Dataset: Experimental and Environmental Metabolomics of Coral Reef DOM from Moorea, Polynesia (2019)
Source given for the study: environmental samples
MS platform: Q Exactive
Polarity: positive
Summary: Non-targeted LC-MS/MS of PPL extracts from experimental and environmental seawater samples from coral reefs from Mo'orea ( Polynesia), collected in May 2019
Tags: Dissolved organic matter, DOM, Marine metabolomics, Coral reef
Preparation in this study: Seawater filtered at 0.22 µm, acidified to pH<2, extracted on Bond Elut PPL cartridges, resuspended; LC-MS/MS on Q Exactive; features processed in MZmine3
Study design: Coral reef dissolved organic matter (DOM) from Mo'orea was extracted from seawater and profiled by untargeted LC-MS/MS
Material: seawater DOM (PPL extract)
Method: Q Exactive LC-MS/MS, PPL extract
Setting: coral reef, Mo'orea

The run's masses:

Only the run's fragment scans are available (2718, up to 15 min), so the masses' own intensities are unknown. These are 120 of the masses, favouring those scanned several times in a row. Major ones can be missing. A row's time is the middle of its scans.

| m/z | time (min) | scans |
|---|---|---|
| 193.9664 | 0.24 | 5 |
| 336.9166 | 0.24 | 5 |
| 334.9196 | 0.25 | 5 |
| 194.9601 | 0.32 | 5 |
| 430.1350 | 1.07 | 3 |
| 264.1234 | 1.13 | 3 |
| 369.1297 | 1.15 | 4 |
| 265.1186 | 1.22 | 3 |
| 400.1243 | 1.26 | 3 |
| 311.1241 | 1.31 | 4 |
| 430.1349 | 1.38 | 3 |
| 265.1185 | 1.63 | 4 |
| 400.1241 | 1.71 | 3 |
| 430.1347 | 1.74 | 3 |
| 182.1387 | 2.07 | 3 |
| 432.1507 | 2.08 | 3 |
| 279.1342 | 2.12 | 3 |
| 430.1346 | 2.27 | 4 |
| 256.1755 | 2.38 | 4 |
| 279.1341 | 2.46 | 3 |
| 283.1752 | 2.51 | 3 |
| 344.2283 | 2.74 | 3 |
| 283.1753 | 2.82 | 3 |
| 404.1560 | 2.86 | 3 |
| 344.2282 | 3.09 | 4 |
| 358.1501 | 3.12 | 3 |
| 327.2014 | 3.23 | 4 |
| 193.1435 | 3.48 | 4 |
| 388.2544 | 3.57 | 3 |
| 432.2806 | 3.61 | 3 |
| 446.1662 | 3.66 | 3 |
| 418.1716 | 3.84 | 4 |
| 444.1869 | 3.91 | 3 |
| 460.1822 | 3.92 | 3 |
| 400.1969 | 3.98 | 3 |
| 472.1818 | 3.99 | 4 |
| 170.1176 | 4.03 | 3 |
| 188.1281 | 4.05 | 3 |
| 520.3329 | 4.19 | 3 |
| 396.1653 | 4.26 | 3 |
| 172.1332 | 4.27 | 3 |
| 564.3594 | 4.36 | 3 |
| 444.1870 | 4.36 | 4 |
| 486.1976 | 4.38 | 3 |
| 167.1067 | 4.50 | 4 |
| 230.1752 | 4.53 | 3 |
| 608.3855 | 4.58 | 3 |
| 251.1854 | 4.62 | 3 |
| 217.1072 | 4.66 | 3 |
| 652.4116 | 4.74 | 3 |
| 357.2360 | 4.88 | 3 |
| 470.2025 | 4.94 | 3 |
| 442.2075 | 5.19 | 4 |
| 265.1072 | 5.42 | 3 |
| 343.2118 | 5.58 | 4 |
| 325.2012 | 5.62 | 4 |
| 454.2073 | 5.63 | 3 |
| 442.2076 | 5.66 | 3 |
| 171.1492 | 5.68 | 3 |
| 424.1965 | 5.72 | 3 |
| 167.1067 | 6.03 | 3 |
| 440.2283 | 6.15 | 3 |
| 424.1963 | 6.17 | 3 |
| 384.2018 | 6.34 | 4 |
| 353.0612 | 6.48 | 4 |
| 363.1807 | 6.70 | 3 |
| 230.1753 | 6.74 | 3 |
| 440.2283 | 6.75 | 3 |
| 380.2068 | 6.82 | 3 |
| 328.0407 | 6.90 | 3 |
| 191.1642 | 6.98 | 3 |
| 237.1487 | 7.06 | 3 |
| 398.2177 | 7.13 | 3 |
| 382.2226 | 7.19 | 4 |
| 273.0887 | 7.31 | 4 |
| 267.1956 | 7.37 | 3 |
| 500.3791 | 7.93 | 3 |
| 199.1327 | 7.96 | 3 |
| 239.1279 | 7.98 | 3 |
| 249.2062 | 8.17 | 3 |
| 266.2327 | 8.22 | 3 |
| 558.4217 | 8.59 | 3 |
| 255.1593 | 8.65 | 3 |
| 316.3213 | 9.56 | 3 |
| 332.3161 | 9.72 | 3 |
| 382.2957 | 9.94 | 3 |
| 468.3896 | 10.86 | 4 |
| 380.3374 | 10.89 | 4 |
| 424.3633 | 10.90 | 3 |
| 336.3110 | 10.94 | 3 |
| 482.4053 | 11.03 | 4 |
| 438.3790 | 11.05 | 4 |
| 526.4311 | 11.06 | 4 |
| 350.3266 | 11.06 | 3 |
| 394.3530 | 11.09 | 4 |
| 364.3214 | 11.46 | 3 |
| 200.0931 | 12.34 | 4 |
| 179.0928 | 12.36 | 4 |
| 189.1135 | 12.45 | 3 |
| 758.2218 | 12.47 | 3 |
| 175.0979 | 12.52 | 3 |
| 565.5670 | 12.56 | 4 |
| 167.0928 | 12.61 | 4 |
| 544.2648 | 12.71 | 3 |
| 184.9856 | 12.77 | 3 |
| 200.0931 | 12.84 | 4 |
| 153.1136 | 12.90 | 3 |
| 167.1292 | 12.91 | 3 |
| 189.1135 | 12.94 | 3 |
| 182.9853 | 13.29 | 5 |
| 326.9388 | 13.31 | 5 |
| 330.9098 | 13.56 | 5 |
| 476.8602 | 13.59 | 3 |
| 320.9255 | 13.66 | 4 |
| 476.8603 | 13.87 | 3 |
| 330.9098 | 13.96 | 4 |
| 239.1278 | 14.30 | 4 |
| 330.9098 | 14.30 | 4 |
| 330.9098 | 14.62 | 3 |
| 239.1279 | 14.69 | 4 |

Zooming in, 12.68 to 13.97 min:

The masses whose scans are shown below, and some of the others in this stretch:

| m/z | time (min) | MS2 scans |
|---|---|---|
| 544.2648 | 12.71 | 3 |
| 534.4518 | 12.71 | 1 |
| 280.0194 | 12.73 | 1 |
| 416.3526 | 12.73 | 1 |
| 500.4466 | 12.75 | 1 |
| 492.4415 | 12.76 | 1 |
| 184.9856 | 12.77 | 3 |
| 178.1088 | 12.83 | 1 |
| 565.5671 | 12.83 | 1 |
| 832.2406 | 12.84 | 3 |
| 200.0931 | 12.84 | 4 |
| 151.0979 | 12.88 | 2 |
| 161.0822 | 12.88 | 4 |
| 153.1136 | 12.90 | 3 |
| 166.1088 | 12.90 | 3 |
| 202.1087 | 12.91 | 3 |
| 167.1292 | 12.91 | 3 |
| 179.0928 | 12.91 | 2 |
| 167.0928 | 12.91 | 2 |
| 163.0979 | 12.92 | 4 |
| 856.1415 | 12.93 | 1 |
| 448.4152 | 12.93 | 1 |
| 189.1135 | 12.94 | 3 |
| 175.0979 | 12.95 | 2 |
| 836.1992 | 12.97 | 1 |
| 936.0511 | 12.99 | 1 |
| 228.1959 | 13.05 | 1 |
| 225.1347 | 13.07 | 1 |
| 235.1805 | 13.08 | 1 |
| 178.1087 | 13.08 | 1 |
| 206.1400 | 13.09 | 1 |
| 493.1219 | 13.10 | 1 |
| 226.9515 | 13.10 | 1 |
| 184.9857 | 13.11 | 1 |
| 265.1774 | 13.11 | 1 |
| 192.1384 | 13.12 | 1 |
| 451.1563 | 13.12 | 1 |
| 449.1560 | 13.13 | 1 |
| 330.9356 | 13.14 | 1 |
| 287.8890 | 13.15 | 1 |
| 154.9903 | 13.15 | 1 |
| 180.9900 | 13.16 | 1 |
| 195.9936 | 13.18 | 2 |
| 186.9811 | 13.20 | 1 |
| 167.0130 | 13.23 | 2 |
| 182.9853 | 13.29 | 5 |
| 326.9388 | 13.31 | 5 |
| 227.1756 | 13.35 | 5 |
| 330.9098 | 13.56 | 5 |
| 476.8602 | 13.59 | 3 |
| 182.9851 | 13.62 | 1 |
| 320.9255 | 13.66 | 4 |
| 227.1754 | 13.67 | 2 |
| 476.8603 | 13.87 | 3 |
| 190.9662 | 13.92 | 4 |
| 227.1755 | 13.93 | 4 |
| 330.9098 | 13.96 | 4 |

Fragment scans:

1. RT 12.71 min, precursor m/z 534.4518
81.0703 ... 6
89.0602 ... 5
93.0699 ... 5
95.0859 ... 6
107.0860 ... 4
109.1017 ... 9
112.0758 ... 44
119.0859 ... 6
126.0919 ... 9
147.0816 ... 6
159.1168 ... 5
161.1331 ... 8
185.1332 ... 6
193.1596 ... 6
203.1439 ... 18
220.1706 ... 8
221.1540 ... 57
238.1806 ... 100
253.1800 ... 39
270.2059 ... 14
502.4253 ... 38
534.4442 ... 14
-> Composition C33H60NO4+; not identified further. (p = 0.98).
Peaks:
- 502.4253 C32H56NO3+ (CH4O lost)
- 270.2059 C15H28NO3+
- 253.1800 C15H25O3+
- 238.1806 C14H24NO2+
- 221.1540 C14H21O2+
- 220.1706 C14H22NO+
- 203.1439 C14H19O+
- 193.1596 C13H21O+
- 185.1332 C14H17+
- 161.1331 C12H17+
- 159.1168 C12H15+
- 147.0816 C10H11O+
- 126.0919 C7H12NO+
- 119.0859 C9H11+
- 112.0758 C6H10NO+
- 109.1017 C8H13+
- 107.0860 C8H11+
- 95.0859 C7H11+
- 93.0699 C7H9+
- 81.0703 C6H9+

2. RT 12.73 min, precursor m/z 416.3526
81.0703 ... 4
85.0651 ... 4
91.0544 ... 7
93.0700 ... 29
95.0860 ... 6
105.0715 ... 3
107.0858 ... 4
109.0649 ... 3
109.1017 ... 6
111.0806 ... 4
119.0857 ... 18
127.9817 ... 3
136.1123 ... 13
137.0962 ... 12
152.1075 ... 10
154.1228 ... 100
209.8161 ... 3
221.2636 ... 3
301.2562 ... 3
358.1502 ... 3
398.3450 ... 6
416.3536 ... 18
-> Composition C27H46NO2+; not identified further. (p = 1.00).
Peaks:
- 416.3536 precursor
- 154.1228 C9H16NO+
- 152.1075 C9H14NO+
- 137.0962 C9H13O+
- 136.1123 C9H14N+
- 119.0857 C9H11+
- 111.0806 C7H11O+
- 109.1017 C8H13+
- 95.0860 C7H11+
- 93.0700 C7H9+
- 91.0544 C7H7+
- 81.0703 C6H9+

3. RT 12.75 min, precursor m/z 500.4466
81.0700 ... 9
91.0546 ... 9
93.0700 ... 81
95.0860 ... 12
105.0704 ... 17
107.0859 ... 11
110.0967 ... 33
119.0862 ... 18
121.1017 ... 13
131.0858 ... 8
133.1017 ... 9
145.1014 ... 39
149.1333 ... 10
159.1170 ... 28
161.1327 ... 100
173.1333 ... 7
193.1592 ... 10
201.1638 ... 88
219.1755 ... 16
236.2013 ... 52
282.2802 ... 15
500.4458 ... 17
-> Composition C33H58NO2+; not identified further. (p = 0.91).
Peaks:
- 500.4458 precursor
- 282.2802 C18H36NO+
- 236.2013 C15H26NO+
- 219.1755 C15H23O+
- 201.1638 C15H21+
- 193.1592 C13H21O+
- 173.1333 C13H17+
- 161.1327 C12H17+
- 159.1170 C12H15+
- 149.1333 C11H17+
- 145.1014 C11H13+
- 133.1017 C10H13+
- 131.0858 C10H11+
- 121.1017 C9H13+
- 119.0862 C9H11+
- 110.0967 C7H12N+
- 107.0859 C8H11+
- 105.0704 C8H9+
- 95.0860 C7H11+
- 93.0700 C7H9+
- 91.0546 C7H7+
- 81.0700 C6H9+

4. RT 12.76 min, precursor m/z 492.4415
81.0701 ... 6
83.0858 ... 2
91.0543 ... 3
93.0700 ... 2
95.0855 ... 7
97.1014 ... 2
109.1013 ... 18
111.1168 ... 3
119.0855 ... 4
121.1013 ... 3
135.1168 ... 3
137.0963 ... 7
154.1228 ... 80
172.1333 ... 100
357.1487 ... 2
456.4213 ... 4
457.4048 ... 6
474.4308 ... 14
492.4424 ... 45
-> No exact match. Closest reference: FA 22:1 amide of gamma-aminobutyric acid ([M+H]+ 424.3785), shifted by +68.0626 (+C5H8). Ion C31H58NO3+, neutral C31H57NO3. The formula is firmer than the structure.
Peaks:
- 492.4424 precursor
- 172.1333 C9H18NO2+
- 154.1228 C9H16NO+
- 135.1168 C10H15+
- 121.1013 C9H13+
- 111.1168 C8H15+
- 109.1013 C8H13+
- 97.1014 C7H13+
- 95.0855 C7H11+
- 93.0700 C7H9+
- 83.0858 C6H11+
- 81.0701 C6H9+

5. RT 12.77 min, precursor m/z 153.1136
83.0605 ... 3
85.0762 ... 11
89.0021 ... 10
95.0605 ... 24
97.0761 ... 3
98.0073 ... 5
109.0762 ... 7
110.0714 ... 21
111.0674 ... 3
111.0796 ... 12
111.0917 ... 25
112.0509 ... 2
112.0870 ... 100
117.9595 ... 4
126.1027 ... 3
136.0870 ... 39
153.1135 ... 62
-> Composition C7H13N4+; not identified further. (p = 1.00).
Peaks:
- 153.1135 precursor
- 136.0870 C7H10N3+ (NH3 lost)
- 112.0870 C5H10N3+ (C2H3N lost)
- 111.0917 C6H11N2+ (CH2N2 lost)
- 110.0714 C5H8N3+ (C2H5N lost)
- 109.0762 C6H9N2+ (CH4N2 lost)
- 95.0605 C5H7N2+ (C2H6N2 lost)
- 85.0762 C4H9N2+ (C3H4N2 lost)

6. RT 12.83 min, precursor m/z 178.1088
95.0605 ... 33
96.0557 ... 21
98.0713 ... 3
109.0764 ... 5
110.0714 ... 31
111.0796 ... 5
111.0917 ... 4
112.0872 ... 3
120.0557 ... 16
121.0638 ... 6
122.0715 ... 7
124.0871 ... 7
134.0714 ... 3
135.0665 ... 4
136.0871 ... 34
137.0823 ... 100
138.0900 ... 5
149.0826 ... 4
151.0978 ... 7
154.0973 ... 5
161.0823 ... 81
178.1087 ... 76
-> Composition C8H12N5+; not identified further. (p = 1.00).
Peaks:
- 178.1087 precursor
- 161.0823 C8H9N4+ (NH3 lost)
- 151.0978 C7H11N4+ (HCN lost)
- 137.0823 C6H9N4+ (C2H3N lost)
- 136.0871 C7H10N3+ (CH2N2 lost)
- 135.0665 C6H7N4+ (C2H5N lost)
- 124.0871 C6H10N3+ (C2H2N2 lost)
- 122.0715 C6H8N3+ (C2H4N2 lost)
- 120.0557 C6H6N3+ (C2H6N2 lost)
- 110.0714 C5H8N3+ (C3H4N2 lost)
- 109.0764 C6H9N2+ (C2H3N3 lost)
- 96.0557 C4H6N3+ (C4H6N2 lost)
- 95.0605 C5H7N2+ (C3H5N3 lost)

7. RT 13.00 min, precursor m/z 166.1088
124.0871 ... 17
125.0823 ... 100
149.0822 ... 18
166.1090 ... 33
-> Composition C7H12N5+; not identified further. (p = 1.00).
Peaks:
- 166.1090 precursor
- 149.0822 C7H9N4+ (NH3 lost)
- 125.0823 C5H9N4+ (C2H3N lost)
- 124.0871 C6H10N3+ (CH2N2 lost)

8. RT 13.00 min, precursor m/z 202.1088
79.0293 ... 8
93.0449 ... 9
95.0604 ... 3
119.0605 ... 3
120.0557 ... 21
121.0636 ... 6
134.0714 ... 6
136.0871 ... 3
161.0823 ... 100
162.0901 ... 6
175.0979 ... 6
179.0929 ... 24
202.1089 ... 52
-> Composition C10H12N5+; not identified further. (p = 0.99).
Peaks:
- 202.1089 precursor
- 175.0979 C9H11N4+ (HCN lost)
- 161.0823 C8H9N4+ (C2H3N lost)
- 134.0714 C7H8N3+ (C3H4N2 lost)
- 120.0557 C6H6N3+ (C4H6N2 lost)
- 93.0449 C5H5N2+
- 79.0293 C4H3N2+

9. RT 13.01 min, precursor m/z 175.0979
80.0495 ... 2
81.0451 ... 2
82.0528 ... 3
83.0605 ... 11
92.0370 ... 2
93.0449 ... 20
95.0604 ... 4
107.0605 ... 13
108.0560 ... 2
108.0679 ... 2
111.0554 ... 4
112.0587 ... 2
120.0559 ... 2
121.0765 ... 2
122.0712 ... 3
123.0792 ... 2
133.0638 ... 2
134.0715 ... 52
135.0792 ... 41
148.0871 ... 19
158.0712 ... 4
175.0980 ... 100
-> Composition C9H11N4+; not identified further. (p = 0.97).
Peaks:
- 175.0980 precursor
- 158.0712 C9H8N3+ (NH3 lost)
- 148.0871 C8H10N3+ (HCN lost)
- 135.0792 C7H9N3+•
- 134.0715 C7H8N3+ (C2H3N lost)
- 122.0712 C6H8N3+ (C3H3N lost)
- 120.0559 C6H6N3+ (C3H5N lost)
- 107.0605 C6H7N2+ (C3H4N2 lost)
- 95.0604 C5H7N2+ (C4H4N2 lost)
- 93.0449 C5H5N2+ (C4H6N2 lost)
- 83.0605 C4H7N2+ (C5H4N2 lost)
- 81.0451 C4H5N2+ (C5H6N2 lost)
- 80.0495 C5H6N+ (C4H5N3 lost)

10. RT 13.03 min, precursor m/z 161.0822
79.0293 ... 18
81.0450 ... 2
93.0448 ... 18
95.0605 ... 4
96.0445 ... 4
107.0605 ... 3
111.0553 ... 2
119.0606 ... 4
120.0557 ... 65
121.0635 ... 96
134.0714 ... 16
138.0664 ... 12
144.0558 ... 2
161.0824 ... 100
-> Composition C8H9N4+; not identified further. (p = 1.00).
Peaks:
- 161.0824 precursor
- 134.0714 C7H8N3+ (HCN lost)
- 121.0635 C6H7N3+•
- 120.0557 C6H6N3+ (C2H3N lost)
- 119.0606 C7H7N2+ (CH2N2 lost)
- 95.0605 C5H7N2+ (C3H2N2 lost)
- 93.0448 C5H5N2+ (C3H4N2 lost)
- 79.0293 C4H3N2+ (C4H6N2 lost)

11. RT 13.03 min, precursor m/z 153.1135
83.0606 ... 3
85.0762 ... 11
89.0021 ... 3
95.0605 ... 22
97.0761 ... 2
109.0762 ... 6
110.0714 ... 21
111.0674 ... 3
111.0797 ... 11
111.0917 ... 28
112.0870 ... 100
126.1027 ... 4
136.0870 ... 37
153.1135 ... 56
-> Composition C7H13N4+; not identified further. (p = 1.00).
Peaks:
- 153.1135 precursor
- 136.0870 C7H10N3+ (NH3 lost)
- 126.1027 C6H12N3+ (HCN lost)
- 112.0870 C5H10N3+ (C2H3N lost)
- 111.0917 C6H11N2+ (CH2N2 lost)
- 110.0714 C5H8N3+ (C2H5N lost)
- 109.0762 C6H9N2+ (CH4N2 lost)
- 95.0605 C5H7N2+ (C2H6N2 lost)
- 85.0762 C4H9N2+ (C3H4N2 lost)

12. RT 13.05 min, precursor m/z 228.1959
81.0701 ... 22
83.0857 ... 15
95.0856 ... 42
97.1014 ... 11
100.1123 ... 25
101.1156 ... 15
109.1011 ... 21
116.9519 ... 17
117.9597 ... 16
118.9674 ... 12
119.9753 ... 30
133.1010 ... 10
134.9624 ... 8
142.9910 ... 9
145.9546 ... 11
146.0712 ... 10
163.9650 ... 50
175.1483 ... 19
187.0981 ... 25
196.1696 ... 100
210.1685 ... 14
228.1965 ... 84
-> Composition C13H26NO2+; not identified further. (p = 0.99).
Peaks:
- 228.1965 precursor
- 196.1696 C12H22NO+ (CH4O lost)
- 175.1483 C13H19+ (2 H2O + NH3 lost)
- 133.1010 C10H13+
- 109.1011 C8H13+
- 100.1123 C6H14N+
- 97.1014 C7H13+
- 95.0856 C7H11+
- 83.0857 C6H11+
- 81.0701 C6H9+

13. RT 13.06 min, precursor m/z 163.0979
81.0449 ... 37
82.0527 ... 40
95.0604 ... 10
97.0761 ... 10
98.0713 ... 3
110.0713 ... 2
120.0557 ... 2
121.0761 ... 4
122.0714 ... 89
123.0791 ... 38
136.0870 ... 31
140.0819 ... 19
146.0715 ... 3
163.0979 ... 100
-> Composition C8H11N4+; not identified further. (p = 1.00).
Peaks:
- 163.0979 precursor
- 136.0870 C7H10N3+ (HCN lost)
- 123.0791 C6H9N3+•
- 122.0714 C6H8N3+ (C2H3N lost)
- 121.0761 C7H9N2+ (CH2N2 lost)
- 97.0761 C5H9N2+ (C3H2N2 lost)
- 95.0604 C5H7N2+ (C3H4N2 lost)
- 81.0449 C4H5N2+ (C4H6N2 lost)

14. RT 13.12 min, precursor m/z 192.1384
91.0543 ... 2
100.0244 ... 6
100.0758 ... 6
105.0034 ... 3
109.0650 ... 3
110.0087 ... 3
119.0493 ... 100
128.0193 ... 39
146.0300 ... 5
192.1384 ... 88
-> Composition C12H18NO+; not identified further. (p = 1.00). Class: Benzene and substituted derivatives.
Peaks:
- 192.1384 precursor
- 119.0493 C8H7O+ (C4H11N lost)
- 100.0758 C5H10NO+ (C7H8 lost)

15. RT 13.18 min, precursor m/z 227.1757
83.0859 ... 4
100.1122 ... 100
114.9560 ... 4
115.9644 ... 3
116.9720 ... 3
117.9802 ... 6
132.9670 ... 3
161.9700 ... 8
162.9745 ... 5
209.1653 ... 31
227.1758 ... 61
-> Composition C12H23N2O2+; not identified further. (p = 1.00).
Peaks:
- 227.1758 precursor
- 209.1653 C12H21N2O+ (H2O lost)
- 100.1122 C6H14N+
- 83.0859 C6H11+

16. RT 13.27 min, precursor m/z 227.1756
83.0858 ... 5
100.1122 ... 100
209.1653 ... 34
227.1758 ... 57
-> Composition C12H23N2O2+; not identified further. (p = 1.00).
Peaks:
- 227.1758 precursor
- 209.1653 C12H21N2O+ (H2O lost)
- 100.1122 C6H14N+
- 83.0858 C6H11+

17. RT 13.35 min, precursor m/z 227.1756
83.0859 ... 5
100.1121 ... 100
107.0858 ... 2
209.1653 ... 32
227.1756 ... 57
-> Composition C12H23N2O2+; not identified further. (p = 1.00).
Peaks:
- 227.1756 precursor
- 209.1653 C12H21N2O+ (H2O lost)
- 100.1121 C6H14N+
- 83.0859 C6H11+

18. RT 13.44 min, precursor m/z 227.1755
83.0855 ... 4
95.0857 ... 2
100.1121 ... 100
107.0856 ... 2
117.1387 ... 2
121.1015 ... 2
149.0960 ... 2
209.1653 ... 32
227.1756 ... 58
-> Composition C12H23N2O2+; not identified further. (p = 1.00).
Peaks:
- 227.1756 precursor
- 209.1653 C12H21N2O+ (H2O lost)
- 100.1121 C6H14N+
- 83.0855 C6H11+

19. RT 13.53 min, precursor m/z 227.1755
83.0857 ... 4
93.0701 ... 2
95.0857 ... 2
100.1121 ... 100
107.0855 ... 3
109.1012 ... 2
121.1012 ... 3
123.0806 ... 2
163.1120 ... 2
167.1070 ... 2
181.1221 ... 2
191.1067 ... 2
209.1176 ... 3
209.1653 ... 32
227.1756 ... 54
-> Composition C12H23N2O2+; not identified further. (p = 1.00).
Peaks:
- 227.1756 precursor
- 209.1653 C12H21N2O+ (H2O lost)
- 100.1121 C6H14N+
- 83.0857 C6H11+

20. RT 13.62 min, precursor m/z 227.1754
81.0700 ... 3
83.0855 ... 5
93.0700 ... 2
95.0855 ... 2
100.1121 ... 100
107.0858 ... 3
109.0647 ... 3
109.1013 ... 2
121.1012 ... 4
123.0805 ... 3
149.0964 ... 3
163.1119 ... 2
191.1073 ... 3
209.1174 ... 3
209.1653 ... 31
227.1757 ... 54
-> Composition C12H23N2O2+; not identified further. (p = 1.00).
Peaks:
- 227.1757 precursor
- 209.1653 C12H21N2O+ (H2O lost)
- 100.1121 C6H14N+
- 83.0855 C6H11+

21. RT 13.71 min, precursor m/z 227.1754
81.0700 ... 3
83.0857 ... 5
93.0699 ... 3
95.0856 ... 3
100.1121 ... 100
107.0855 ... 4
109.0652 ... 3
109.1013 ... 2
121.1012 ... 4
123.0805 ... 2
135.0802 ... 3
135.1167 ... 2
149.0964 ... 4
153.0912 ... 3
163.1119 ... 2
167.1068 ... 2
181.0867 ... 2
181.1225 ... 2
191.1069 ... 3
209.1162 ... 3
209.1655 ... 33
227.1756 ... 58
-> Composition C12H23N2O2+; not identified further. (p = 1.00).
Peaks:
- 227.1756 precursor
- 209.1655 C12H21N2O+ (H2O lost)
- 100.1121 C6H14N+
- 83.0857 C6H11+

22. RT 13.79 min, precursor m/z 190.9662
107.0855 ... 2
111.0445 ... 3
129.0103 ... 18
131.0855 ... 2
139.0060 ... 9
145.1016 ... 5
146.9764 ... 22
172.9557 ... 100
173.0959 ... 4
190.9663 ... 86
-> Likely formula C7H4Cl2O2 ([M+H]+, ion C7H5Cl2O2+). (p = 1.00). Class: Benzene and substituted derivatives.
Peaks:
- 190.9663 precursor
- 172.9557 C7H3Cl2O+ (H2O lost)
- 146.9764 C6H5Cl2+ (CO2 lost)
Structure candidates for C7H4Cl2O2 [M+H]+, most likely first:
- 2,4-Dichlorobenzoic acid, O=C(O)c1ccc(Cl)cc1Cl: 0.21
- 2,6-dichlorobenzoic acid, O=C(O)c1c(Cl)cccc1Cl: 0.10
- 2,5-dichlorobenzoic acid, O=C(O)c1cc(Cl)ccc1Cl: 0.09
- 3,4-dichlorobenzoic acid, O=C(O)c1ccc(Cl)c(Cl)c1: 0.05
- 2,3-dichlorobenzoic acid, O=C(O)c1cccc(Cl)c1Cl: 0.05
- other: 0.50

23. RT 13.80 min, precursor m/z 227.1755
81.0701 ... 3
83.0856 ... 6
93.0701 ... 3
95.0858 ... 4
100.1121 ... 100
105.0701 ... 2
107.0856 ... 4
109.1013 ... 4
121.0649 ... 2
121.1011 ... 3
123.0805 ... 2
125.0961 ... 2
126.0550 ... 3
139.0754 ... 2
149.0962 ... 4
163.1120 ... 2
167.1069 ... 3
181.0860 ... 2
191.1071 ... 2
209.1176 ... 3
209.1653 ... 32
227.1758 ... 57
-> Composition C12H23N2O2+; not identified further. (p = 1.00).
Peaks:
- 227.1758 precursor
- 209.1653 C12H21N2O+ (H2O lost)
- 149.0962 C10H13O+
- 100.1121 C6H14N+
- 83.0856 C6H11+

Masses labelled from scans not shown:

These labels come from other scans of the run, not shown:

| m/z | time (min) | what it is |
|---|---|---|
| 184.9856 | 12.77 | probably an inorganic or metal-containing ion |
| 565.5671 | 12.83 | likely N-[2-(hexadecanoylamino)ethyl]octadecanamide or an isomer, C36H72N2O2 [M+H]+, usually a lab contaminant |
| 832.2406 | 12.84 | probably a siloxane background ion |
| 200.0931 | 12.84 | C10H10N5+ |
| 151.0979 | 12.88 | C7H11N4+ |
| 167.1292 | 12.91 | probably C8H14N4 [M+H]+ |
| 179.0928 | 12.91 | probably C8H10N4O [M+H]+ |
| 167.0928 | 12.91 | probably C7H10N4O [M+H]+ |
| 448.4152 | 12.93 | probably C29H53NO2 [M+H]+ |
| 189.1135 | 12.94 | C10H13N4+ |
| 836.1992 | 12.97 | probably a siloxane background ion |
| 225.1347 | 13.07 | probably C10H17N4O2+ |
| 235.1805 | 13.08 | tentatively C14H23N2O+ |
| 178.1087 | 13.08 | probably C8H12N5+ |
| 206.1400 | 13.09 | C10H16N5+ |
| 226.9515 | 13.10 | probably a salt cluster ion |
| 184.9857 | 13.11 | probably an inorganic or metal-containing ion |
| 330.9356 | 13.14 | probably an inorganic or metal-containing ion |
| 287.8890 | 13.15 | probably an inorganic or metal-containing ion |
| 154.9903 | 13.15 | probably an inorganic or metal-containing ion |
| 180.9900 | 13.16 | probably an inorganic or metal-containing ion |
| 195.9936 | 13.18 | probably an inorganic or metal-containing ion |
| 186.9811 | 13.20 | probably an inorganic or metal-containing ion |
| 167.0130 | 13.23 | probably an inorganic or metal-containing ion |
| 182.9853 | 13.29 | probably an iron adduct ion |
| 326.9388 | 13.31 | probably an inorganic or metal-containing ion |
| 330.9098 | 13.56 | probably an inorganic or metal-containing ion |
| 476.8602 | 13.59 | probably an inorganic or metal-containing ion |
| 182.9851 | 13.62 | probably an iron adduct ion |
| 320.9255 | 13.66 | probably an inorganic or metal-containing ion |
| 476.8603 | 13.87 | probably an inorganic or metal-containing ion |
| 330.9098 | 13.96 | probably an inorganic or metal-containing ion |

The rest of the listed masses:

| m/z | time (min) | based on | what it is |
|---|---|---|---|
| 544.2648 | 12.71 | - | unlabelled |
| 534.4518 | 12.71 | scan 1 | C33H60NO4+ |
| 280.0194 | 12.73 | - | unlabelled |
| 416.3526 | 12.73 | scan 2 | C27H46NO2+ |
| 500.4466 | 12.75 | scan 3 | C33H58NO2+ |
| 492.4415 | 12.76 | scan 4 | probably C31H57NO3 [M+H]+ |
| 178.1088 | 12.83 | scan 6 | C8H12N5+ |
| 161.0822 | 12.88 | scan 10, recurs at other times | C8H9N4+ (perhaps background, or a peak's tail) |
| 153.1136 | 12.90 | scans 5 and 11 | C7H13N4+ |
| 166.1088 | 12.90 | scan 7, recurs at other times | C7H12N5+ (perhaps background, or a peak's tail) |
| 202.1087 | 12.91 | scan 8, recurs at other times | C10H12N5+ (perhaps background, or a peak's tail) |
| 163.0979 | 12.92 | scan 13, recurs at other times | C8H11N4+ (perhaps background, or a peak's tail) |
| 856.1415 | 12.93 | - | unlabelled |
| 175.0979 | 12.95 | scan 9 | C9H11N4+ |
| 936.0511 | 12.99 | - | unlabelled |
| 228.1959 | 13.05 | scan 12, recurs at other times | C13H26NO2+ (perhaps background, or a peak's tail) |
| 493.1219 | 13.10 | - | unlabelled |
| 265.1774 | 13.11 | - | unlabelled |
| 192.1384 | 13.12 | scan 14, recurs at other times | C12H18NO+ (perhaps background, or a peak's tail) |
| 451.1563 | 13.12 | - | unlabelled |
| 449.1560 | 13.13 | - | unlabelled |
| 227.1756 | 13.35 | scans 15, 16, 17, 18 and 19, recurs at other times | C12H23N2O2+ (perhaps background, or a peak's tail) |
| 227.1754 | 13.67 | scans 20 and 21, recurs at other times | C12H23N2O2+ (perhaps background, or a peak's tail) |
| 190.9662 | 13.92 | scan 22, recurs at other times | probably C7H4Cl2O2 [M+H]+ (perhaps background, or a peak's tail) |
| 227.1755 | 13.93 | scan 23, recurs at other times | C12H23N2O2+ (perhaps background, or a peak's tail) |